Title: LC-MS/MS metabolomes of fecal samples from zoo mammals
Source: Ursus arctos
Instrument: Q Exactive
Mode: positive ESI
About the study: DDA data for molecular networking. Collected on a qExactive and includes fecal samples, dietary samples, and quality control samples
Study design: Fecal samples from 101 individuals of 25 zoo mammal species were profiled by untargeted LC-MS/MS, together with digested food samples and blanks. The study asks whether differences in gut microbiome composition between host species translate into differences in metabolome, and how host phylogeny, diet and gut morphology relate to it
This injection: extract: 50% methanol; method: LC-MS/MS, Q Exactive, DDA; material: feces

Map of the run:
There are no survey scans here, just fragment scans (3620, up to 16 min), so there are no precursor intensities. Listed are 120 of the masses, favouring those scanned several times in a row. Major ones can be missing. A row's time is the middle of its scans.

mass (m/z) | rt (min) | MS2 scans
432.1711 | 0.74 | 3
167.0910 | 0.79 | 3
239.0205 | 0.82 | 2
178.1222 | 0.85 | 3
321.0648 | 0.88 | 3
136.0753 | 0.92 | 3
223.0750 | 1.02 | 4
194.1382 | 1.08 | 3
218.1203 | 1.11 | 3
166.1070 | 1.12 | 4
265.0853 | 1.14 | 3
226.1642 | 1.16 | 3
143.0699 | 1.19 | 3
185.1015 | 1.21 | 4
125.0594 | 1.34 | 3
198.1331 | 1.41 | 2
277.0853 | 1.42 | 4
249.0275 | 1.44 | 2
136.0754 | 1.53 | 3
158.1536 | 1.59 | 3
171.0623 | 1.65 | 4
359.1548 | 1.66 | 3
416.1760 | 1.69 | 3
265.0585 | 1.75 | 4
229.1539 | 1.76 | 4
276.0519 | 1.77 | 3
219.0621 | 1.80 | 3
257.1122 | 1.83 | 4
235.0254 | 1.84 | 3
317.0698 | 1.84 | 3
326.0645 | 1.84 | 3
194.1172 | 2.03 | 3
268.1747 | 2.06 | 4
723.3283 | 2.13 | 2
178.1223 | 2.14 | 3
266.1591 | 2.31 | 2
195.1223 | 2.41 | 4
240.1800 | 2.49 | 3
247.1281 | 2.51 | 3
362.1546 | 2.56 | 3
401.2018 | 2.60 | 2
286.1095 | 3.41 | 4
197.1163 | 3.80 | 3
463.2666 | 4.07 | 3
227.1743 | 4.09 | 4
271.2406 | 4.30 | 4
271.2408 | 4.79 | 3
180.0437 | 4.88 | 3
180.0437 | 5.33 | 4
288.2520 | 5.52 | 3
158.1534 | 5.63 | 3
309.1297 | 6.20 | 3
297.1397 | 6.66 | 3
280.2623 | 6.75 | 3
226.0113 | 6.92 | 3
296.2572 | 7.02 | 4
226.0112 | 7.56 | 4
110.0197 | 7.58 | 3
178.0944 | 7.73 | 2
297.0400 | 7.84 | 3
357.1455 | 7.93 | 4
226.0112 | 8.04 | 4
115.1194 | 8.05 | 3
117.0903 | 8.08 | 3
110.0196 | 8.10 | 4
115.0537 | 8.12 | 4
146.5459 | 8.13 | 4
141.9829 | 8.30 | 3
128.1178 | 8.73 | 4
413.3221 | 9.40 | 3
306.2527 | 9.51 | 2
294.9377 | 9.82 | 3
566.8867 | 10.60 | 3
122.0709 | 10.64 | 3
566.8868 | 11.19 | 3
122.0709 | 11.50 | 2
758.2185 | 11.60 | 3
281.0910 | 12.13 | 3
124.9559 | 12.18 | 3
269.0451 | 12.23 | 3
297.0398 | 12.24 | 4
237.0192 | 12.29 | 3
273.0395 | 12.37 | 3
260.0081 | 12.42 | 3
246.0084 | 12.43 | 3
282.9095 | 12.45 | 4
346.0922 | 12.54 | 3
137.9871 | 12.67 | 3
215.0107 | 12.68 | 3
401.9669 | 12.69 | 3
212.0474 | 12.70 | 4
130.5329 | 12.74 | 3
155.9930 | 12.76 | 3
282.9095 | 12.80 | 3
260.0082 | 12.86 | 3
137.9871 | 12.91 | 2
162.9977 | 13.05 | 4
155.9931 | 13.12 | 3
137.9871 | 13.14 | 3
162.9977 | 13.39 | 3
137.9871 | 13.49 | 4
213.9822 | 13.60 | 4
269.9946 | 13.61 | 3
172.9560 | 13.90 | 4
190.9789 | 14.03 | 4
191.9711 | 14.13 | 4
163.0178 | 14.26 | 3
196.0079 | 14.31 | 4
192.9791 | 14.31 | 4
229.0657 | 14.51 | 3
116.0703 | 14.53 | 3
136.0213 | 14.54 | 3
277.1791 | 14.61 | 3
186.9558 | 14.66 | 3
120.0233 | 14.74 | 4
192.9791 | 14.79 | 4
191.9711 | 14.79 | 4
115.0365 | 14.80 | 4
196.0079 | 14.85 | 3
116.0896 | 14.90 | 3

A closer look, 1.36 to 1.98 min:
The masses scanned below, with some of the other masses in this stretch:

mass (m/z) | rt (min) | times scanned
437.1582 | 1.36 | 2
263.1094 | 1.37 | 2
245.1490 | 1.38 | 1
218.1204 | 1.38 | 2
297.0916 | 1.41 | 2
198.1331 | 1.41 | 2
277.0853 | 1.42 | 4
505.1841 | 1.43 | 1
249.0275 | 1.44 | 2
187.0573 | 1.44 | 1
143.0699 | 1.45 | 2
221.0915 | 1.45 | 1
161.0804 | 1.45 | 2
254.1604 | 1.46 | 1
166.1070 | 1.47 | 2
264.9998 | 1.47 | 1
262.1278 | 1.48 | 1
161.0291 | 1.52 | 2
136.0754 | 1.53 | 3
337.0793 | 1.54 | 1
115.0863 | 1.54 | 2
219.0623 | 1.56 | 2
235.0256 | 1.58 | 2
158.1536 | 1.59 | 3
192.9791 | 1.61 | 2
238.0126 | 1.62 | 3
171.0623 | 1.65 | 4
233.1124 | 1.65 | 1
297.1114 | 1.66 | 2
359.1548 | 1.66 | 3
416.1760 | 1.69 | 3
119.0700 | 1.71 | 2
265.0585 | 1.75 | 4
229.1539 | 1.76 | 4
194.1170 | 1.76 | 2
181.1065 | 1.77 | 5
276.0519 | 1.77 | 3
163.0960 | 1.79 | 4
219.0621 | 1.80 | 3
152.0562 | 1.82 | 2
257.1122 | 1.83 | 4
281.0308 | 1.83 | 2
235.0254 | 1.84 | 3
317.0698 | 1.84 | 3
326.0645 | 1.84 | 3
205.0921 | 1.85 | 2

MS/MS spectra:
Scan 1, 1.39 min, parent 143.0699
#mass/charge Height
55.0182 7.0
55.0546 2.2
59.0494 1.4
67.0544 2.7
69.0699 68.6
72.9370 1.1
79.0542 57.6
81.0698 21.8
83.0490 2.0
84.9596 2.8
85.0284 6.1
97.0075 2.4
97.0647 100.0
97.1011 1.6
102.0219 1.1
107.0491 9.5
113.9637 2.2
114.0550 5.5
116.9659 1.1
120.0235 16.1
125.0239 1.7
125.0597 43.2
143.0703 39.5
Ion formula C7H11O3+; adduct and structure open. This scan alone may not settle the call.
Peaks:
55.0182: C3H3O+ (C4H8O2 lost)
69.0699: C5H9+ (C2H2O3 lost)
79.0542: C6H7+ (CH2O2 + H2O lost)
81.0698: C6H9+ (CH2O3 lost)
85.0284: C4H5O2+ (C3H6O lost)
97.0647: C6H9O+ (CH2O2 lost)
107.0491: C7H7O+ (2 H2O lost)
125.0597: C7H9O2+ (H2O lost)
143.0703: precursor

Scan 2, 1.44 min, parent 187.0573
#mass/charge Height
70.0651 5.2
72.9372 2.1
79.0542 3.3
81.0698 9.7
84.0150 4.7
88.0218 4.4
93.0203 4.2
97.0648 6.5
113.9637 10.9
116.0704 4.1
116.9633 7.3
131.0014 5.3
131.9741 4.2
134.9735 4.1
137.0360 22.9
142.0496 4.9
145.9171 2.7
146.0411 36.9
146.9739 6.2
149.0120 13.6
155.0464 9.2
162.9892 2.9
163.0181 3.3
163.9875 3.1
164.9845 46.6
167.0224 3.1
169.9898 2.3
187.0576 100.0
By mass alone: 142.0496 C6H8NO3+.

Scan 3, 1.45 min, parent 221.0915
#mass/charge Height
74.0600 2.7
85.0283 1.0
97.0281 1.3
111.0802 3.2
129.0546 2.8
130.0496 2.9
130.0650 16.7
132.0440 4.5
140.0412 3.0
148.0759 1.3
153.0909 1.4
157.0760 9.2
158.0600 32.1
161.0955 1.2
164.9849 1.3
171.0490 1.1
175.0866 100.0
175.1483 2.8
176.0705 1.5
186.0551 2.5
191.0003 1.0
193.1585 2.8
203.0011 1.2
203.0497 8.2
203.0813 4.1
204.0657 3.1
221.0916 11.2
Ion C11H13N2O3+, likely [M+H]+ of C11H12N2O3; structure open.
Peaks:
130.0650: C9H8N+ (C2H5NO3 lost)
132.0440: C8H6NO+ (C3H7NO2 lost)
157.0760: C10H9N2+ (CH2O2 + H2O lost)
158.0600: C10H8NO+ (CH5NO2 lost)
175.0866: C10H11N2O+ (CH2O2 lost)
203.0813: C11H11N2O2+ (H2O lost)
221.0916: precursor
Chance of each structure for C11H12N2O3 [M+H]+:
Oxindolylalanine, NC(CC1C(=O)Nc2ccccc21)C(=O)O, p=0.50
O=C(O)C1CC2c3ccccc3NOC2N1, p=0.04
2-(3-amino-2-oxo-3,4-dihydro-1H-quinolin-4-yl)acetic acid, NC1C(=O)Nc2ccccc2C1CC(=O)O, p=0.04
O=C(O)C1CC2(O)c3ccccc3NC2N1, p=0.03
something else, p=0.39

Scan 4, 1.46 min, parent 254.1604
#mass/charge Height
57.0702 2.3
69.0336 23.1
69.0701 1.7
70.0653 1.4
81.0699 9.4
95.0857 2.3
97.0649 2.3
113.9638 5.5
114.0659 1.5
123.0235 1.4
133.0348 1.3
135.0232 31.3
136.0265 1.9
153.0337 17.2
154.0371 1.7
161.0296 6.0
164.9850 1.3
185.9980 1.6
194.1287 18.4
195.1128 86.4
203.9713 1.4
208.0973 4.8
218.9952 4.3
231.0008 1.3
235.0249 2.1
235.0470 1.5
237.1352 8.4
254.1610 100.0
Tentatively Verpacamide A, NC(N)=NCCCC1NC(=O)C2CCCN2C1=O or a related isomer (C11H19N5O2, [M+H]+).
Peaks:
69.0336: C4H5O+
81.0699: C6H9+
194.1287: C10H16N3O+ (CH4N2O lost)
195.1128: C10H15N2O2+ (CH5N3 lost)
237.1352: C11H17N4O2+ (NH3 lost)
254.1610: precursor

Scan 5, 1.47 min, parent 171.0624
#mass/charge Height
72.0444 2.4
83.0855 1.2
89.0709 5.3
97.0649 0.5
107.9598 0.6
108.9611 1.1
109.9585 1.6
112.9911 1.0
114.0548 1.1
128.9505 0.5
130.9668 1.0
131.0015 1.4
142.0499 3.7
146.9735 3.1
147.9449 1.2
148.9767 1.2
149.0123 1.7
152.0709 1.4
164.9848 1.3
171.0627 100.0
Ion formula probably C6H12NaO4+. Another ion of the same compound would help confirm this.

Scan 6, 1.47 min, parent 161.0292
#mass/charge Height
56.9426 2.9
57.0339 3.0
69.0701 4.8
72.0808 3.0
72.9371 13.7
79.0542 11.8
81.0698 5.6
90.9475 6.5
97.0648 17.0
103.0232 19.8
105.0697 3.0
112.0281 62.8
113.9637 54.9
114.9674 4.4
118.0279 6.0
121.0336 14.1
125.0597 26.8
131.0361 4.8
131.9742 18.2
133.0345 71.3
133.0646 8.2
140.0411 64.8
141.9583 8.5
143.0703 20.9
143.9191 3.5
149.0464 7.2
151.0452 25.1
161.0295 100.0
Likely magnesium adduct ion: MgC5H8NO2Na+.

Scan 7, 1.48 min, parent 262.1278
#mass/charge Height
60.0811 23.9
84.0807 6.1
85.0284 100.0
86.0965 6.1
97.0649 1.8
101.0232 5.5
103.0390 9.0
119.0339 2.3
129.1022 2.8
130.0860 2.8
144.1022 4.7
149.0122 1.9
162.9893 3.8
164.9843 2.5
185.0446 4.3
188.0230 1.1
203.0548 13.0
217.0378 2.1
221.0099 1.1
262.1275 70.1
[M+H]+ of CAR 4:1;O2, C11H19NO6; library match, given at the level the spectrum supports.
Peaks:
60.0811: C3H10N+
85.0284: C4H5O2+
101.0232: C4H5O3+
103.0390: C4H7O3+
144.1022: C7H14NO2+
185.0446: C8H9O5+
203.0548: C8H11O6+ (C3H9N lost)
262.1275: precursor

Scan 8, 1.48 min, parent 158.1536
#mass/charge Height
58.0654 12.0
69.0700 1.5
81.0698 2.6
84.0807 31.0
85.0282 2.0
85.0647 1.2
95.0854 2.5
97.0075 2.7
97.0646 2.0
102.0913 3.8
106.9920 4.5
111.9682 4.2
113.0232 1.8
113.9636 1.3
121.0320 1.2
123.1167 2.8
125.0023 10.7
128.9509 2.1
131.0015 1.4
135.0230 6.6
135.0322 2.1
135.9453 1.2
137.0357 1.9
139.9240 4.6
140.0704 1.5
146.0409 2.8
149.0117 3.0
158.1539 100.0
[M+H]+ of C9H19NO; best candidate, uncertain: 2,2,6,6-Tetramethyl-4-piperidinol, CC1(C)CC(O)CC(C)(C)N1. This scan alone may not settle the call.
Peaks:
58.0654: C3H8N+
69.0700: C5H9+ (C4H11NO lost)
81.0698: C6H9+
84.0807: C5H10N+ (C4H10O lost)
95.0854: C7H11+
102.0913: C5H12NO+ (C4H8 lost)
123.1167: C9H15+ (H2O + NH3 lost)
158.1539: precursor
Chance of each structure for C9H19NO [M+H]+:
2,2,6,6-Tetramethyl-4-piperidinol, CC1(C)CC(O)CC(C)(C)N1, p=0.59
something else, p=0.41

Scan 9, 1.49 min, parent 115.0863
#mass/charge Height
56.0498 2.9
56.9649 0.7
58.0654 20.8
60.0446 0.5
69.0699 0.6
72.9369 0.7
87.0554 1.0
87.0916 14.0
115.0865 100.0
[M+H]+ of C5H10N2O; best candidate, uncertain: 1,3-Dimethyl-2-imidazolidinone, CN1CCN(C)C1=O.
Peaks:
56.0498: C3H6N+ (C2H5NO lost)
58.0654: C3H8N+ (C2H3NO lost)
87.0554: C3H7N2O+ (C2H4 lost)
87.0916: C4H11N2+ (CO lost)
115.0865: precursor
Chance of each structure for C5H10N2O [M+H]+:
1,3-Dimethyl-2-imidazolidinone, CN1CCN(C)C1=O, p=0.68
1-methylpiperazin-2-one, CN1CCNCC1=O, p=0.07
something else, p=0.25

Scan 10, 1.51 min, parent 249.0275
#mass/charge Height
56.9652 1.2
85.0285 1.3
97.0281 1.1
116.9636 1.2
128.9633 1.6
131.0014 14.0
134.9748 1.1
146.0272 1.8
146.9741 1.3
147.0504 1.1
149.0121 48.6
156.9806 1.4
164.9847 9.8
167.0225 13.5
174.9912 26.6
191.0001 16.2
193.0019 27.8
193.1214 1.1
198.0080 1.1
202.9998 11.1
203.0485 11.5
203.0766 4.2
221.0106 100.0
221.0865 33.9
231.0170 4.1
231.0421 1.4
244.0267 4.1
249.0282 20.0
Likely metal adduct ion.

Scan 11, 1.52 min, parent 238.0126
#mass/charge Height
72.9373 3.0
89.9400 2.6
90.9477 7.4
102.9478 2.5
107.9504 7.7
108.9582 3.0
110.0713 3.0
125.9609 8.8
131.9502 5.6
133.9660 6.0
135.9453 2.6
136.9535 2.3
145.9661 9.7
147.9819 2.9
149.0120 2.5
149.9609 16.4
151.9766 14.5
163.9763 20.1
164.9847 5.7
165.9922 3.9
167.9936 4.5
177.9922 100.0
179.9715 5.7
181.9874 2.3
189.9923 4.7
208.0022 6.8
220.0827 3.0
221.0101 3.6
Likely inorganic or metal-containing ion.

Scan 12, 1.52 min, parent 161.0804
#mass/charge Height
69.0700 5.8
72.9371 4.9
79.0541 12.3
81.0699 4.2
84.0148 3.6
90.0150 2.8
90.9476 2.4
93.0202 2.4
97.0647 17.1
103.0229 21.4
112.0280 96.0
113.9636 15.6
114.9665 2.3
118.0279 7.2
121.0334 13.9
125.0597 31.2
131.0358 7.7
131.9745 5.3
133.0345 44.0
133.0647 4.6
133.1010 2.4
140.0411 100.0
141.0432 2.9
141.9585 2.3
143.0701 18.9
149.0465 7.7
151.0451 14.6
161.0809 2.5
Ion C7H13O4+, likely [M+H]+ of C7H12O4; structure open. Some main peaks are unassigned, so the spectrum may be mixed.

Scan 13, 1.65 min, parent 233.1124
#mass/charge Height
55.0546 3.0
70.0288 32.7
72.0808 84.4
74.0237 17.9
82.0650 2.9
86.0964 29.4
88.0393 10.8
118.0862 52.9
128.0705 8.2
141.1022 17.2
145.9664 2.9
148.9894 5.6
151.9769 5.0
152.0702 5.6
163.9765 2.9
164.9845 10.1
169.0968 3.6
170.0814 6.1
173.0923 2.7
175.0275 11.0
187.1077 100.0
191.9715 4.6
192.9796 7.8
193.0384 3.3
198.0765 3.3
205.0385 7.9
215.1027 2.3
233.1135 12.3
Ion C9H17N2O5+, likely [M+H]+ of C9H16N2O5; structure open.
Peaks:
70.0288: C3H4NO+
72.0808: C4H10N+
74.0237: C2H4NO2+
86.0964: C5H12N+
88.0393: C3H6NO2+
118.0862: C5H12NO2+
128.0705: C6H10NO2+
141.1022: C7H13N2O+ (C2H4O4 lost)
152.0702: C8H10NO2+
170.0814: C8H12NO3+ (CH5NO2 lost)
187.1077: C8H15N2O3+ (CH2O2 lost)
233.1135: precursor
Chance of each structure for C9H16N2O5 [M+H]+:
CC(C)C(NC(=O)CC(N)C(=O)O)C(=O)O, p=0.46
Aspartyl-Valine, CC(C)C(NC(=O)C(N)CC(=O)O)C(=O)O, p=0.17
something else, p=0.37

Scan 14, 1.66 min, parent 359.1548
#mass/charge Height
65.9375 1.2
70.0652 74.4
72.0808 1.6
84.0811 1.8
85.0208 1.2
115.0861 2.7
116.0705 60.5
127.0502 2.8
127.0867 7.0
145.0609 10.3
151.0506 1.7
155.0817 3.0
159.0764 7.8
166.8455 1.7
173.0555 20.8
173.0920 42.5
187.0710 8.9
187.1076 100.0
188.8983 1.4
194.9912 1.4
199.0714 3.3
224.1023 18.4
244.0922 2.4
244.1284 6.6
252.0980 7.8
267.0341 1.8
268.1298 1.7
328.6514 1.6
Ion C14H23N4O7+, likely [M+H]+ of C14H22N4O7; structure open. Likely class: Polypeptides.
Peaks:
70.0652: C4H8N+
116.0705: C5H10NO2+
127.0867: C6H11N2O+
145.0609: C5H9N2O3+
159.0764: C6H11N2O3+
173.0555: C6H9N2O4+
173.0920: C7H13N2O3+
187.0710: C7H11N2O4+
187.1076: C8H15N2O3+
224.1023: C10H14N3O3+
244.1284: C10H18N3O4+
252.0980: C11H14N3O4+
Chance of each structure for C14H22N4O7 [M+H]+:
CC(NC(=O)C1CCCN1C(=O)CNC(=O)C(N)CC(=O)O)C(=O)O (in silico), p=0.20
something else, p=0.80

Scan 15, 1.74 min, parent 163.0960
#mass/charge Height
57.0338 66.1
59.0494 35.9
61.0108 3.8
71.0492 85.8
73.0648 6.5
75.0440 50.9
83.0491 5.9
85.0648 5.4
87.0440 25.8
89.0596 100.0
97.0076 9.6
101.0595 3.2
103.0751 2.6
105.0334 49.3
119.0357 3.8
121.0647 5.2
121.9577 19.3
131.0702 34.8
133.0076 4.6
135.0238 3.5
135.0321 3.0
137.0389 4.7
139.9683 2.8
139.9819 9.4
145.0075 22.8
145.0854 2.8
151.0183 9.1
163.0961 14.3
Ion C7H15O4+, likely [M+H]+ of C7H14O4; structure open.
Peaks:
57.0338: C3H5O+
59.0494: C3H7O+
71.0492: C4H7O+ (C3H8O3 lost)
73.0648: C4H9O+ (C3H6O3 lost)
75.0440: C3H7O2+ (C4H8O2 lost)
83.0491: C5H7O+
85.0648: C5H9O+ (C2H6O3 lost)
87.0440: C4H7O2+ (C3H8O2 lost)
89.0596: C4H9O2+ (C3H6O2 lost)
131.0702: C6H11O3+ (CH4O lost)
163.0961: precursor

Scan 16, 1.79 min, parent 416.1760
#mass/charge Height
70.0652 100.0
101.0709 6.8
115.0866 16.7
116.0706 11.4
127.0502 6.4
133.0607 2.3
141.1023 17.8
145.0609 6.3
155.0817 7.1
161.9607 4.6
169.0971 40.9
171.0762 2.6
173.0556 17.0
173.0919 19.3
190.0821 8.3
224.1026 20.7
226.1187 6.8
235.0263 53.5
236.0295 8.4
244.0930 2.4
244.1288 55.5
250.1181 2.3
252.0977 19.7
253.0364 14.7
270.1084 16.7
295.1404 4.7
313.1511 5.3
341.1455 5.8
Ion C16H26N5O8+, likely [M+H]+ of C16H25N5O8; structure open.
Peaks:
70.0652: C4H8N+
101.0709: C4H9N2O+
115.0866: C5H11N2O+
116.0706: C5H10NO2+
127.0502: C5H7N2O2+
141.1023: C7H13N2O+
145.0609: C5H9N2O3+
155.0817: C7H11N2O2+
169.0971: C8H13N2O2+
173.0556: C6H9N2O4+
173.0919: C7H13N2O3+
190.0821: C6H12N3O4+
224.1026: C10H14N3O3+
226.1187: C10H16N3O3+
244.1288: C10H18N3O4+
252.0977: C11H14N3O4+
270.1084: C11H16N3O5+
295.1404: C13H19N4O4+
313.1511: C13H21N4O5+
341.1455: C14H21N4O6+ (C2H5NO2 lost)
Chance of each structure for C16H25N5O8 [M+H]+:
CC(NC(=O)C1CCCN1C(=O)CNC(=O)C(N)CC(=O)O)C(=O)NCC(=O)O (in silico), p=0.17
something else, p=0.83

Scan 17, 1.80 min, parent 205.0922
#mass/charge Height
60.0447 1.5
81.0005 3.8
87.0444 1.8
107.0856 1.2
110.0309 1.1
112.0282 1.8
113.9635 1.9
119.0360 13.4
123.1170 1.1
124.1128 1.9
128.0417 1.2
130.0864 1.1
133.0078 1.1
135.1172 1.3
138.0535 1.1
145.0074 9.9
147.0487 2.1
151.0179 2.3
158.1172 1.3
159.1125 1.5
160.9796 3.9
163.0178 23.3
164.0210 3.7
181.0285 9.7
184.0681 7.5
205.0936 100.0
By mass alone: 60.0447 C2H6NO+.

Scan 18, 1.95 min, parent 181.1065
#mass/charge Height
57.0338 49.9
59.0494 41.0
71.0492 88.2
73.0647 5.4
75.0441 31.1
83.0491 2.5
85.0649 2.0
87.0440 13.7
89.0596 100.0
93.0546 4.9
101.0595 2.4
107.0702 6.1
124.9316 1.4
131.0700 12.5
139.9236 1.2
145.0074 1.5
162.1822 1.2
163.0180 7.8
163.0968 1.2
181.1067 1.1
Ion formula C7H17O5+; adduct and structure open. Likely class: Glycerolipids.
Peaks:
57.0338: C3H5O+
59.0494: C3H7O+
71.0492: C4H7O+
73.0647: C4H9O+
75.0441: C3H7O2+
87.0440: C4H7O2+
89.0596: C4H9O2+ (C3H8O3 lost)
93.0546: C3H9O3+ (C4H8O2 lost)
107.0702: C4H11O3+ (C3H6O2 lost)
131.0700: C6H11O3+
181.1067: precursor

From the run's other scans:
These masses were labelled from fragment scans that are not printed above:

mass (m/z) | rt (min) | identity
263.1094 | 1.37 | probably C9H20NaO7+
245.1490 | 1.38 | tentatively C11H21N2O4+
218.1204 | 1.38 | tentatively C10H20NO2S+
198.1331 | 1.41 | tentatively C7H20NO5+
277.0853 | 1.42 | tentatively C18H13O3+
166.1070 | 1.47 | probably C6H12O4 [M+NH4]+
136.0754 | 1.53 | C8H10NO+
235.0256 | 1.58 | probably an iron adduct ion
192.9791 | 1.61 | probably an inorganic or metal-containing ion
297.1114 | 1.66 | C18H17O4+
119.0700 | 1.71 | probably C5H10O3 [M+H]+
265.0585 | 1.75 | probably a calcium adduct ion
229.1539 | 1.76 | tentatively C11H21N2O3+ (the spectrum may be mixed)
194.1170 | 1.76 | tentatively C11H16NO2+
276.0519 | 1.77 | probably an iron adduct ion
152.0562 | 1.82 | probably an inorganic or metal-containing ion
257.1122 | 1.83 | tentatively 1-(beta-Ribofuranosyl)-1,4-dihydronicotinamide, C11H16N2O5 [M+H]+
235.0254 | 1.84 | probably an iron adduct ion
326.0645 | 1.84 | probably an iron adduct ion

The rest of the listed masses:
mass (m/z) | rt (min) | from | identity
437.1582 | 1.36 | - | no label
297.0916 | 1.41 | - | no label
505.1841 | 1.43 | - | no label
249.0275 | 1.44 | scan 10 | probably a metal adduct ion
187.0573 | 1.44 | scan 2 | no label
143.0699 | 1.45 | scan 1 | probably C7H11O3+
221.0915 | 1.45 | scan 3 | probably C11H12N2O3 [M+H]+
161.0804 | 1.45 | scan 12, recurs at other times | probably C7H12O4 [M+H]+ (the spectrum may be mixed) (perhaps background, or a peak's tail)
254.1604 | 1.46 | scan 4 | tentatively Verpacamide A or an isomer, C11H19N5O2 [M+H]+
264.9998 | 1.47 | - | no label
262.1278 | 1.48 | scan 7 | putatively CAR 4:1;O2, C11H19NO6 [M+H]+
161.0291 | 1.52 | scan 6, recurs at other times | probably a magnesium adduct ion (perhaps background, or a peak's tail)
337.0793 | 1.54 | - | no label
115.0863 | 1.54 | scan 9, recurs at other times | tentatively 1,3-Dimethyl-2-imidazolidinone, C5H10N2O [M+H]+ (perhaps background, or a peak's tail)
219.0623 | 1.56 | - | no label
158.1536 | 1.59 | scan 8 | tentatively 2,2,6,6-Tetramethyl-4-piperidinol, C9H19NO [M+H]+, usually a lab contaminant
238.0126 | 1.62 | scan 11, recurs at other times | probably an inorganic or metal-containing ion (perhaps background, or a peak's tail)
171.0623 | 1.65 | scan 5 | tentatively C6H12NaO4+
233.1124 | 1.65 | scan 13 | probably C9H16N2O5 [M+H]+
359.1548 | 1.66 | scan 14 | probably C14H22N4O7 [M+H]+
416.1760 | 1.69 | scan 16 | probably C16H25N5O8 [M+H]+
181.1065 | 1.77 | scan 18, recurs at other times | C7H17O5+ (perhaps background, or a peak's tail)
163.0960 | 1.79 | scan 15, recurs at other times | probably C7H14O4 [M+H]+ (perhaps background, or a peak's tail)
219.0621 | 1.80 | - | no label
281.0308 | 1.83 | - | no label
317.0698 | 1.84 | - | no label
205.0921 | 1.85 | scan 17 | no label